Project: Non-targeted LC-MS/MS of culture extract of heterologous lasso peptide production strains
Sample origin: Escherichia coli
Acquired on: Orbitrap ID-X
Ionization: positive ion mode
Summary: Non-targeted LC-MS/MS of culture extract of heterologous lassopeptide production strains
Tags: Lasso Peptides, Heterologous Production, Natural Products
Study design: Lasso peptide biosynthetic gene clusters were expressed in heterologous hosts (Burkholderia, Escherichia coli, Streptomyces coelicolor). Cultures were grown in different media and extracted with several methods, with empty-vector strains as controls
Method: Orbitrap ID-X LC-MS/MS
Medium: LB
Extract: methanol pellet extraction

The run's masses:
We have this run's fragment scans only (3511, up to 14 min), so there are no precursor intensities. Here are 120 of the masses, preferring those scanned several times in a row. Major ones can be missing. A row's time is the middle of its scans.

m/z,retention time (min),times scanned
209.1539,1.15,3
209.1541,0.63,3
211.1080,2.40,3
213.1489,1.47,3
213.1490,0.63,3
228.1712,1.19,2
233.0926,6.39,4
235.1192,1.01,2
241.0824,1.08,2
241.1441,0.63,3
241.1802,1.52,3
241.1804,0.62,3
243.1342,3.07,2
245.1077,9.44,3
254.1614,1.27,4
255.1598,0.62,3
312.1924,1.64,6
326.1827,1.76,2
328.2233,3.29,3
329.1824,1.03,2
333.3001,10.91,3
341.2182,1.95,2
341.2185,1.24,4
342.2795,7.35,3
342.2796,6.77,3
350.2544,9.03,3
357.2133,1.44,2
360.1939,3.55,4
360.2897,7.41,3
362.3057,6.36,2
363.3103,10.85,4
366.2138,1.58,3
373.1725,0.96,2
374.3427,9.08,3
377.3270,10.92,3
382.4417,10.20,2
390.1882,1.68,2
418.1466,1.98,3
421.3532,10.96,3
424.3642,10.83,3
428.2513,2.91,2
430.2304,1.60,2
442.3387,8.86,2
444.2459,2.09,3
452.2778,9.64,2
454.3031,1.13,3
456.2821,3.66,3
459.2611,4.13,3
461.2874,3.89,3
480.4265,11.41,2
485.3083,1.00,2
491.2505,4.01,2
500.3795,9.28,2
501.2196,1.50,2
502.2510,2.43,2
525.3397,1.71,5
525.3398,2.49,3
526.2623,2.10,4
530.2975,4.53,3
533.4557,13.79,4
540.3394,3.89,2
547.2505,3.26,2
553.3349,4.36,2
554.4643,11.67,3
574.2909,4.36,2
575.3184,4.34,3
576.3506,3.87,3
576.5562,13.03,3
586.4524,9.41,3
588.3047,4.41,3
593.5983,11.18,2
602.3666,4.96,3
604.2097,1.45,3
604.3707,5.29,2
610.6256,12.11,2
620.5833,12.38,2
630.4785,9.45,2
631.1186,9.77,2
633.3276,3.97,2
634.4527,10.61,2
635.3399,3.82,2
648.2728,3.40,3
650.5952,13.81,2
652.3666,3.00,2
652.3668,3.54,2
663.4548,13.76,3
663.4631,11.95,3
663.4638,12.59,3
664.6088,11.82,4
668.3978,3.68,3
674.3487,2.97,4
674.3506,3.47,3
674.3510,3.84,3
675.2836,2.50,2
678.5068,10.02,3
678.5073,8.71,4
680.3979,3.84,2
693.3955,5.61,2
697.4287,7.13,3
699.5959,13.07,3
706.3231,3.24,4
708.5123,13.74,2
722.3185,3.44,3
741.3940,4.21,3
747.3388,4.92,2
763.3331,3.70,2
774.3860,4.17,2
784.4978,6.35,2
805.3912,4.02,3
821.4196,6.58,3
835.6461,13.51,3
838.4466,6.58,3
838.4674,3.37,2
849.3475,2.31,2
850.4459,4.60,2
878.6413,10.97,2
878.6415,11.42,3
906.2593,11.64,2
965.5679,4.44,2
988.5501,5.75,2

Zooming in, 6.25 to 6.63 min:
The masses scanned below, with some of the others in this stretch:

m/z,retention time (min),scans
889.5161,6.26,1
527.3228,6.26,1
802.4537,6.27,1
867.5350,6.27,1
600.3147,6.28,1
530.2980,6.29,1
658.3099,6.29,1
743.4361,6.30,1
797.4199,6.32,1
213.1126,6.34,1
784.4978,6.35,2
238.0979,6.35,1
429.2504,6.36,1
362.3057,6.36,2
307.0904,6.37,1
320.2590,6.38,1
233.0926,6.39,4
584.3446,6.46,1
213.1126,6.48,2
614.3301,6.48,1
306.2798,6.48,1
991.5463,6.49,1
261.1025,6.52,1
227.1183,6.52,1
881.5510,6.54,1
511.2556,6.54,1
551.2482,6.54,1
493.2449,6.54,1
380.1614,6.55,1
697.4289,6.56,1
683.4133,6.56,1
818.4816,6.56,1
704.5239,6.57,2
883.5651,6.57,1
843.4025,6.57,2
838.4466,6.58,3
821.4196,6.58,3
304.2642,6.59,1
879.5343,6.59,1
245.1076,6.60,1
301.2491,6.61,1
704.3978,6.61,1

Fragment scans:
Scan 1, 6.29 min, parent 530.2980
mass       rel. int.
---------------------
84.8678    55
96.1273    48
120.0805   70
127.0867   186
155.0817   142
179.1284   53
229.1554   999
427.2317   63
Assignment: Likely formula C27H39N5O6 ([M+H]+, ion C27H40N5O6+). Likely class: Polypeptides.
Assigned peaks: m/z 229.1554 C11H21N2O3+; m/z 155.0817 C7H11N2O2+; m/z 127.0867 C6H11N2O+; m/z 120.0805 C8H10N+
Ranked candidates for C27H39N5O6 [M+H]+: CCC(C)C(NC(=O)C1CCCN1C(=O)C(Cc1ccccc1)NC(=O)C1CCCN1C(=O)CN)C(=O)O (0.49); CC(C)CC(NC(=O)C1CCCN1C(=O)C(Cc1ccccc1)NC(=O)C1CCCN1C(=O)CN)C(=O)O (0.21); none of these (0.30)

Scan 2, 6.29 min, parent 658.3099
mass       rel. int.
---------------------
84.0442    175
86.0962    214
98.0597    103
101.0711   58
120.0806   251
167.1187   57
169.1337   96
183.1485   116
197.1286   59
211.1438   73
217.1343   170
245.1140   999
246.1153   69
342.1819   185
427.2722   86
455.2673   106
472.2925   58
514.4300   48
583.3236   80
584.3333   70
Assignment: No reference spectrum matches. Formula: undetermined. Small ions: 169.1337 C9H17N2O+, 120.0806 C8H10N+, 101.0711 C4H9N2O+, 86.0962 C5H12N+, 84.0442 C4H6NO+. Commonly read as 120.0806 (phenylalanine immonium), 86.0962 (leucine or isoleucine immonium), 84.0442 (glutamate or glutamine fragment), though other structures fit.

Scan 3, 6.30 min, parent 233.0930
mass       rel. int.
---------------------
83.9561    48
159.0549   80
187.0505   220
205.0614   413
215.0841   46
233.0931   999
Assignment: [M+H]+ of C12H12N2O3; best candidate, uncertain: nalidixic acid, CCn1cc(C(=O)O)c(=O)c2ccc(C)nc21.
Assigned peaks: m/z 233.0931 C12H13N2O3+ precursor; m/z 205.0614 C10H9N2O3+ (loss of C2H4); m/z 187.0505 C10H7N2O2+ (loss of C2H6O); m/z 159.0549 C9H7N2O+ (loss of C3H6O2)
Ranked candidates for C12H12N2O3 [M+H]+: nalidixic acid, CCn1cc(C(=O)O)c(=O)c2ccc(C)nc21 (0.66); none of these (0.34)

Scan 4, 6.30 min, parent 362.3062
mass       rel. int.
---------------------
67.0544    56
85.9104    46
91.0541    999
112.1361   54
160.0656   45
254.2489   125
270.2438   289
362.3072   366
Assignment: [M]+ of C23H40NO2; probably C[N+](C)(CCCCCCCCCCCCCC(=O)O)Cc1ccccc1 or a near isomer.
Assigned peaks: m/z 362.3072 C23H40NO2+ precursor; m/z 270.2438 C16H32NO2+ (loss of C7H8); m/z 91.0541 C7H7+; m/z 67.0544 C5H7+

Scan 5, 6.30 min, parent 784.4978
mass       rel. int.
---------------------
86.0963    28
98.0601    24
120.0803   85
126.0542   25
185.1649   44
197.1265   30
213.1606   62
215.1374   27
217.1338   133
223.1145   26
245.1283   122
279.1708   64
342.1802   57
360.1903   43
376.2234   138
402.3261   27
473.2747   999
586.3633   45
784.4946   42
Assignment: Likely formula C41H65N7O8 ([M+H]+, ion C41H66N7O8+).
Assigned peaks: m/z 784.4946 C41H66N7O8+ precursor; m/z 473.2747 C25H37N4O5+; m/z 342.1802 C19H24N3O3+; m/z 279.1708 C15H23N2O3+; m/z 245.1283 C14H17N2O2+; m/z 217.1338 C13H17N2O+; m/z 213.1606 C11H21N2O2+; m/z 185.1649 C10H21N2O+; m/z 120.0803 C8H10N+

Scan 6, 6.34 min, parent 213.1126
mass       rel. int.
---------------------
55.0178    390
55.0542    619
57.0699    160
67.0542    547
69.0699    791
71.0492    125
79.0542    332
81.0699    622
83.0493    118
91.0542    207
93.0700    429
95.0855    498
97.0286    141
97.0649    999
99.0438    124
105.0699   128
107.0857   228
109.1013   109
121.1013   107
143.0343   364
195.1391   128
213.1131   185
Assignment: Composition C11H17O4+; not identified further.
Assigned peaks: m/z 213.1131 C11H17O4+ precursor; m/z 143.0343 C6H7O4+ (loss of C5H10); m/z 121.1013 C9H13+ (loss of C2H4O4); m/z 109.1013 C8H13+; m/z 107.0857 C8H11+; m/z 105.0699 C8H9+; m/z 99.0438 C5H7O2+; m/z 97.0649 C6H9O+; m/z 97.0286 C5H5O2+; m/z 95.0855 C7H11+; m/z 93.0700 C7H9+; m/z 91.0542 C7H7+; m/z 83.0493 C5H7O+; m/z 81.0699 C6H9+; m/z 79.0542 C6H7+; m/z 71.0492 C4H7O+; m/z 69.0699 C5H9+; m/z 67.0542 C5H7+; m/z 57.0699 C4H9+; m/z 55.0542 C4H7+; m/z 55.0178 C3H3O+

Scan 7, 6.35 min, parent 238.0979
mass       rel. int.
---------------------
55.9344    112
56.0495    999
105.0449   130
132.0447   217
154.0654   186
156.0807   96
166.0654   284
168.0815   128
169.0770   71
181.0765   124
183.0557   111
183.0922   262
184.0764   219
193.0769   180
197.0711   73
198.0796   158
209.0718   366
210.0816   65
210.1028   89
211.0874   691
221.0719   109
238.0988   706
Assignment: Tentative composition C14H12N3O+. This spectrum alone may not be enough to confirm it.
Assigned peaks: m/z 238.0988 C14H12N3O+ precursor; m/z 211.0874 C13H11N2O+ (loss of HCN); m/z 210.1028 C13H12N3+ (loss of CO); m/z 198.0796 C12H10N2O+•; m/z 197.0711 C12H9N2O+ (loss of C2H3N); m/z 193.0769 C13H9N2+ (loss of CH3NO); m/z 184.0764 C12H10NO+ (loss of C2H2N2); m/z 183.0922 C12H11N2+ (loss of C2HNO); m/z 183.0557 C11H7N2O+ (loss of C3H5N); m/z 181.0765 C12H9N2+ (loss of C2H3NO); m/z 168.0815 C12H10N+ (loss of C2H2N2O); m/z 166.0654 C12H8N+ (loss of C2H4N2O); m/z 156.0807 C11H10N+ (loss of C3H2N2O); m/z 154.0654 C11H8N+ (loss of C3H4N2O); m/z 132.0447 C8H6NO+; m/z 105.0449 C6H5N2+; m/z 56.0495 C3H6N+

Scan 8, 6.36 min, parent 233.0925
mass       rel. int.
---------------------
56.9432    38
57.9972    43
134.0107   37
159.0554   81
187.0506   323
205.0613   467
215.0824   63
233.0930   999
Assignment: [M+H]+ of C12H12N2O3; best candidate, uncertain: nalidixic acid, CCn1cc(C(=O)O)c(=O)c2ccc(C)nc21. Likely class: Diazanaphthalenes.
Assigned peaks: m/z 233.0930 C12H13N2O3+ precursor; m/z 205.0613 C10H9N2O3+ (loss of C2H4); m/z 187.0506 C10H7N2O2+ (loss of C2H6O); m/z 159.0554 C9H7N2O+ (loss of C3H6O2)
Ranked candidates for C12H12N2O3 [M+H]+: nalidixic acid, CCn1cc(C(=O)O)c(=O)c2ccc(C)nc21 (0.66); none of these (0.34)

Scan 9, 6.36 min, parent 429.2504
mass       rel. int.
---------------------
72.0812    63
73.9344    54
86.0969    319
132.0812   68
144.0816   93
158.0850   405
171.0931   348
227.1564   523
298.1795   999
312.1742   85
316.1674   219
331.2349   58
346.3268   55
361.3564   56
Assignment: Tentative composition C23H33N4O4+. A better scan would help confirm this.
Assigned peaks: m/z 298.1795 C19H24NO2+; m/z 144.0816 C10H10N+; m/z 132.0812 C9H10N+; m/z 86.0969 C5H12N+; m/z 72.0812 C4H10N+

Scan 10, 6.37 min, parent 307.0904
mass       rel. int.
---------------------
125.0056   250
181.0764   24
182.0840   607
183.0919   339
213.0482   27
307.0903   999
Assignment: Tentative composition C18H15N2OS+.
Assigned peaks: m/z 307.0903 C18H15N2OS+ precursor; m/z 213.0482 C12H9N2S+ (loss of C6H6O); m/z 183.0919 C12H11N2+; m/z 182.0840 C12H10N2+•; m/z 125.0056 C6H5OS+

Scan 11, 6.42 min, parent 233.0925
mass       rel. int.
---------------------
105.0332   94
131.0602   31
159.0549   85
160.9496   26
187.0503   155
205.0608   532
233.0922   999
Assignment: [M+H]+ of C12H12N2O3; best candidate, uncertain: nalidixic acid, CCn1cc(C(=O)O)c(=O)c2ccc(C)nc21. Likely class: Diazanaphthalenes.
Assigned peaks: m/z 233.0922 C12H13N2O3+ precursor; m/z 205.0608 C10H9N2O3+ (loss of C2H4); m/z 187.0503 C10H7N2O2+ (loss of C2H6O); m/z 159.0549 C9H7N2O+ (loss of C3H6O2); m/z 131.0602 C8H7N2+; m/z 105.0332 C7H5O+
Ranked candidates for C12H12N2O3 [M+H]+: nalidixic acid, CCn1cc(C(=O)O)c(=O)c2ccc(C)nc21 (0.64); none of these (0.36)

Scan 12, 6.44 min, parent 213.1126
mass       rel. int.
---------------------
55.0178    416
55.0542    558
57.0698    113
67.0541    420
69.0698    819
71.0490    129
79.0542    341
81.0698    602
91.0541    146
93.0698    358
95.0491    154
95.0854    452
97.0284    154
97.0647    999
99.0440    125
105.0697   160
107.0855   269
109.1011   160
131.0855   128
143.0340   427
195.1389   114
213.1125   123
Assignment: Composition C11H17O4+; not identified further.
Assigned peaks: m/z 213.1125 C11H17O4+ precursor; m/z 143.0340 C6H7O4+ (loss of C5H10); m/z 131.0855 C10H11+; m/z 109.1011 C8H13+; m/z 107.0855 C8H11+; m/z 105.0697 C8H9+; m/z 99.0440 C5H7O2+; m/z 97.0647 C6H9O+; m/z 97.0284 C5H5O2+; m/z 95.0854 C7H11+; m/z 95.0491 C6H7O+; m/z 93.0698 C7H9+; m/z 91.0541 C7H7+; m/z 81.0698 C6H9+; m/z 79.0542 C6H7+; m/z 71.0490 C4H7O+; m/z 69.0698 C5H9+; m/z 67.0541 C5H7+; m/z 57.0698 C4H9+; m/z 55.0542 C4H7+; m/z 55.0178 C3H3O+

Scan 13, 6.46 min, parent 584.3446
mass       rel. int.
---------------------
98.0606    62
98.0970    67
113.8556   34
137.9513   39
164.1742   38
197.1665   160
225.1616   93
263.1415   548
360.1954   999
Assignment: Likely formula C31H45N5O6 ([M+H]+, ion C31H46N5O6+). Likely class: Polypeptides.
Assigned peaks: m/z 360.1954 C24H26NO2+; m/z 263.1415 C17H17N3+•; m/z 98.0970 C6H12N+; m/z 98.0606 C5H8NO+

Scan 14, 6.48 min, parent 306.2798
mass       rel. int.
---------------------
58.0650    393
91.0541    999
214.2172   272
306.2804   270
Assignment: Likely formula C20H36NO ([M]+, ion C20H36NO+).
Assigned peaks: m/z 306.2804 C20H36NO+ precursor; m/z 214.2172 C13H28NO+ (loss of C7H8); m/z 91.0541 C7H7+; m/z 58.0650 C3H8N+
Ranked candidates for C20H36NO [M]+: CCCCCCCCCCCC[N+](C)(O)Cc1ccccc1 (in silico) (0.07); C[N+](C)(CCCCCCCCCCCO)Cc1ccccc1 (in silico) (0.06); none of these (0.87)

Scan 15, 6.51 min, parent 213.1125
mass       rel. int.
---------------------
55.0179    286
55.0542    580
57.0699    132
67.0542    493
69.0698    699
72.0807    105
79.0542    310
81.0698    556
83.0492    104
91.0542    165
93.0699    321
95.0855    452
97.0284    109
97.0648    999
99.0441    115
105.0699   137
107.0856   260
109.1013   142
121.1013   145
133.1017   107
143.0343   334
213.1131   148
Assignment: Composition C11H17O4+; not identified further.
Assigned peaks: m/z 213.1131 C11H17O4+ precursor; m/z 143.0343 C6H7O4+ (loss of C5H10); m/z 133.1017 C10H13+ (loss of CH4O4); m/z 121.1013 C9H13+ (loss of C2H4O4); m/z 109.1013 C8H13+; m/z 107.0856 C8H11+; m/z 105.0699 C8H9+; m/z 99.0441 C5H7O2+; m/z 97.0648 C6H9O+; m/z 97.0284 C5H5O2+; m/z 95.0855 C7H11+; m/z 93.0699 C7H9+; m/z 91.0542 C7H7+; m/z 83.0492 C5H7O+; m/z 81.0698 C6H9+; m/z 79.0542 C6H7+; m/z 69.0698 C5H9+; m/z 67.0542 C5H7+; m/z 57.0699 C4H9+; m/z 55.0542 C4H7+; m/z 55.0179 C3H3O+

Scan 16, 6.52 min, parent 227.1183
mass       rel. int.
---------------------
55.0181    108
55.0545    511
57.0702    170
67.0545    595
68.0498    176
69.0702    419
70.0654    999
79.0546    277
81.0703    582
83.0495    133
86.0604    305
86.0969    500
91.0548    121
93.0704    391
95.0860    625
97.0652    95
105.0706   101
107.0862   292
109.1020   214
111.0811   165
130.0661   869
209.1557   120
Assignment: Tentative composition C14H15N2O+. This spectrum alone may not be enough to confirm it.
Assigned peaks: m/z 130.0661 C9H8N+ (loss of C5H7NO); m/z 111.0811 C7H11O+; m/z 107.0862 C8H11+; m/z 105.0706 C8H9+; m/z 97.0652 C6H9O+; m/z 95.0860 C7H11+; m/z 93.0704 C7H9+; m/z 91.0548 C7H7+; m/z 86.0604 C4H8NO+; m/z 83.0495 C5H7O+; m/z 81.0703 C6H9+; m/z 79.0546 C6H7+; m/z 70.0654 C4H8N+; m/z 69.0702 C5H9+; m/z 68.0498 C4H6N+; m/z 67.0545 C5H7+; m/z 57.0702 C4H9+; m/z 55.0545 C4H7+; m/z 55.0181 C3H3O+

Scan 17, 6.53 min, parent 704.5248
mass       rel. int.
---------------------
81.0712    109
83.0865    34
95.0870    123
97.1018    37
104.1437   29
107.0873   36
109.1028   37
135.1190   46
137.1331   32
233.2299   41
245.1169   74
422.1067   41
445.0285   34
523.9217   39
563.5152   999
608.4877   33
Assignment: Composition C38H75NO8P+; not identified further. Likely class: Glycerophospholipids.
Assigned peaks: m/z 563.5152 C33H72O4P+; m/z 245.1169 C15H17O3+

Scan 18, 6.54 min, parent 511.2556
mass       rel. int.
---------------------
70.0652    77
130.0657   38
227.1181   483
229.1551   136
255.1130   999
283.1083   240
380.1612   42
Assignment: Likely formula C27H34N4O6 ([M+H]+, ion C27H35N4O6+).
Assigned peaks: m/z 380.1612 C21H22N3O4+; m/z 283.1083 C16H15N2O3+; m/z 255.1130 C15H15N2O2+; m/z 229.1551 C11H21N2O3+; m/z 227.1181 C14H15N2O+; m/z 70.0652 C4H8N+

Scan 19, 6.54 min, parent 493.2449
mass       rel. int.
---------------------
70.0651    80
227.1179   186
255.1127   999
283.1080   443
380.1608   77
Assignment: Elutes with scan 18, and together they fit one molecule, C27H34N4O6, as [M+H]+ there and [M+H-H2O]+ here. So this ion is probably C27H33N4O5+.
Assigned peaks: m/z 380.1608 C21H22N3O4+; m/z 283.1080 C16H15N2O3+; m/z 255.1127 C15H15N2O2+; m/z 227.1179 C14H15N2O+; m/z 70.0651 C4H8N+

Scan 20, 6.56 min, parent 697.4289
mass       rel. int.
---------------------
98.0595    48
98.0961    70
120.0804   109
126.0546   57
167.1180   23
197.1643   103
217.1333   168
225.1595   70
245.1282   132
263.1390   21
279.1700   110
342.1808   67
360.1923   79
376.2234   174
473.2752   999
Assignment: Likely formula C37H56N6O7 ([M+H]+, ion C37H57N6O7+). Likely class: Polypeptides.
Assigned peaks: m/z 473.2752 C25H37N4O5+; m/z 376.2234 C20H30N3O4+; m/z 360.1923 C19H26N3O4+; m/z 342.1808 C19H24N3O3+; m/z 279.1700 C15H23N2O3+; m/z 245.1282 C14H17N2O2+; m/z 225.1595 C12H21N2O2+; m/z 217.1333 C13H17N2O+; m/z 197.1643 C11H21N2O+; m/z 126.0546 C6H8NO2+; m/z 120.0804 C8H10N+; m/z 98.0961 C6H12N+; m/z 98.0595 C5H8NO+

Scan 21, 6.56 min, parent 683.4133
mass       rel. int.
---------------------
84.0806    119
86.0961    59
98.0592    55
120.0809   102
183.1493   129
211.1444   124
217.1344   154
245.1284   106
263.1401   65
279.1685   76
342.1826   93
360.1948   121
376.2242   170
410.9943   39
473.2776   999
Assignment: Likely formula C36H54N6O7 ([M+H]+, ion C36H55N6O7+). Likely class: Polypeptides.
Assigned peaks: m/z 360.1948 C24H26NO2+; m/z 245.1284 C14H17N2O2+; m/z 211.1444 C11H19N2O2+; m/z 183.1493 C10H19N2O+; m/z 120.0809 C8H10N+; m/z 98.0592 C5H8NO+; m/z 86.0961 C5H12N+; m/z 84.0806 C5H10N+

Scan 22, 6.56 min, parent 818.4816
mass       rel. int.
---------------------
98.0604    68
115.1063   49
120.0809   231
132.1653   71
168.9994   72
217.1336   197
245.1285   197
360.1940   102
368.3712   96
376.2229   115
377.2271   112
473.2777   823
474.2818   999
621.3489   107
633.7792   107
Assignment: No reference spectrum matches. Formula: undetermined. Small ions: 120.0809 C8H10N+, 98.0604 C5H8NO+. Commonly read as 120.0809 (phenylalanine immonium), though other structures fit.

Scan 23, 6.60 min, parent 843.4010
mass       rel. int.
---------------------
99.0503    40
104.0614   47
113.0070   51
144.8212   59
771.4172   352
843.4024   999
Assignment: Likely formula C41H56N8O10 ([M+Na]+, ion C41H56N8NaO10+). Another ion of the same compound would help confirm this.
Assigned peaks: m/z 843.4024 C41H56N8NaO10+ precursor; m/z 104.0614 C8H8+•

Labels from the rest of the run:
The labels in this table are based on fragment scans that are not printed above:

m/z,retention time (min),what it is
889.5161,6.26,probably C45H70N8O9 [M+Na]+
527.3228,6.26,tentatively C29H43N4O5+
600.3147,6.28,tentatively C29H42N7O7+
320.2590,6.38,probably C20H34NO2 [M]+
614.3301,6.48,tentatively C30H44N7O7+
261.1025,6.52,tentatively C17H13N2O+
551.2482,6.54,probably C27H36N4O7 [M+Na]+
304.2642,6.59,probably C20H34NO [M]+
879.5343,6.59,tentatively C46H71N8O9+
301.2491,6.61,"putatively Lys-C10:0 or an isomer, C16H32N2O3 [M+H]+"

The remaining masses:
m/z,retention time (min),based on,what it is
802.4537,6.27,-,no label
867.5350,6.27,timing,probably [M+H]+ of the molecule that gives 889.5161 (C45H70N8O9)
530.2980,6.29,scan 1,probably C27H39N5O6 [M+H]+
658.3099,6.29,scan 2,no label
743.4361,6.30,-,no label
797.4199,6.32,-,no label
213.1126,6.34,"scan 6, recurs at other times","C11H17O4+ (perhaps background, or a peak's tail)"
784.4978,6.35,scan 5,probably C41H65N7O8 [M+H]+
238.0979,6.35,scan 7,tentatively C14H12N3O+
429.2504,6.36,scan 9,tentatively C23H33N4O4+
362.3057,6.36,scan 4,"likely C[N+](C)(CCCCCCCCCCCCCC(=O)O)Cc1ccccc1 or an isomer, C23H40NO2 [M]+"
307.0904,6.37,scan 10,tentatively C18H15N2OS+
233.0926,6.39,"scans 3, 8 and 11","tentatively nalidixic acid, C12H12N2O3 [M+H]+"
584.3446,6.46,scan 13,probably C31H45N5O6 [M+H]+
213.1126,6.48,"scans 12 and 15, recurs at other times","C11H17O4+ (perhaps background, or a peak's tail)"
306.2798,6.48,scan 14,probably C20H36NO [M]+
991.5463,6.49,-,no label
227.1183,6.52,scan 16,tentatively C14H15N2O+
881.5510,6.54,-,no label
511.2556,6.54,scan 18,probably C27H34N4O6 [M+H]+
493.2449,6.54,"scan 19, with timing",probably [M+H-H2O]+ of the molecule that gives 511.2556 (C27H34N4O6)
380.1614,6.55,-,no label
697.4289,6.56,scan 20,probably C37H56N6O7 [M+H]+
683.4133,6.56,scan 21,probably C36H54N6O7 [M+H]+
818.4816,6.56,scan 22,no label
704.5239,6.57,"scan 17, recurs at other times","C38H75NO8P+ (perhaps background, or a peak's tail)"
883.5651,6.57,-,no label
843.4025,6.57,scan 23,probably C41H56N8O10 [M+Na]+
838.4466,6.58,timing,probably [M+NH4]+ of the molecule that gives 843.4025 (C41H56N8O10)
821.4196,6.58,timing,probably [M+H]+ of the molecule that gives 843.4025 (C41H56N8O10)
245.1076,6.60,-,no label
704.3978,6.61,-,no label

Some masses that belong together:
- At 6.26 min, 2 masses probably come from one molecule, C45H70N8O9: 889.5161 [M+Na]+ and 867.5350 [M+H]+.
- At 6.54 min, 2 masses probably come from one molecule, C27H34N4O6: 511.2556 [M+H]+ and 493.2449 [M+H-H2O]+.
- At 6.57 min, 3 masses probably come from one molecule, C41H56N8O10: 843.4025 [M+Na]+, 821.4196 [M+H]+ and 838.4466 [M+NH4]+.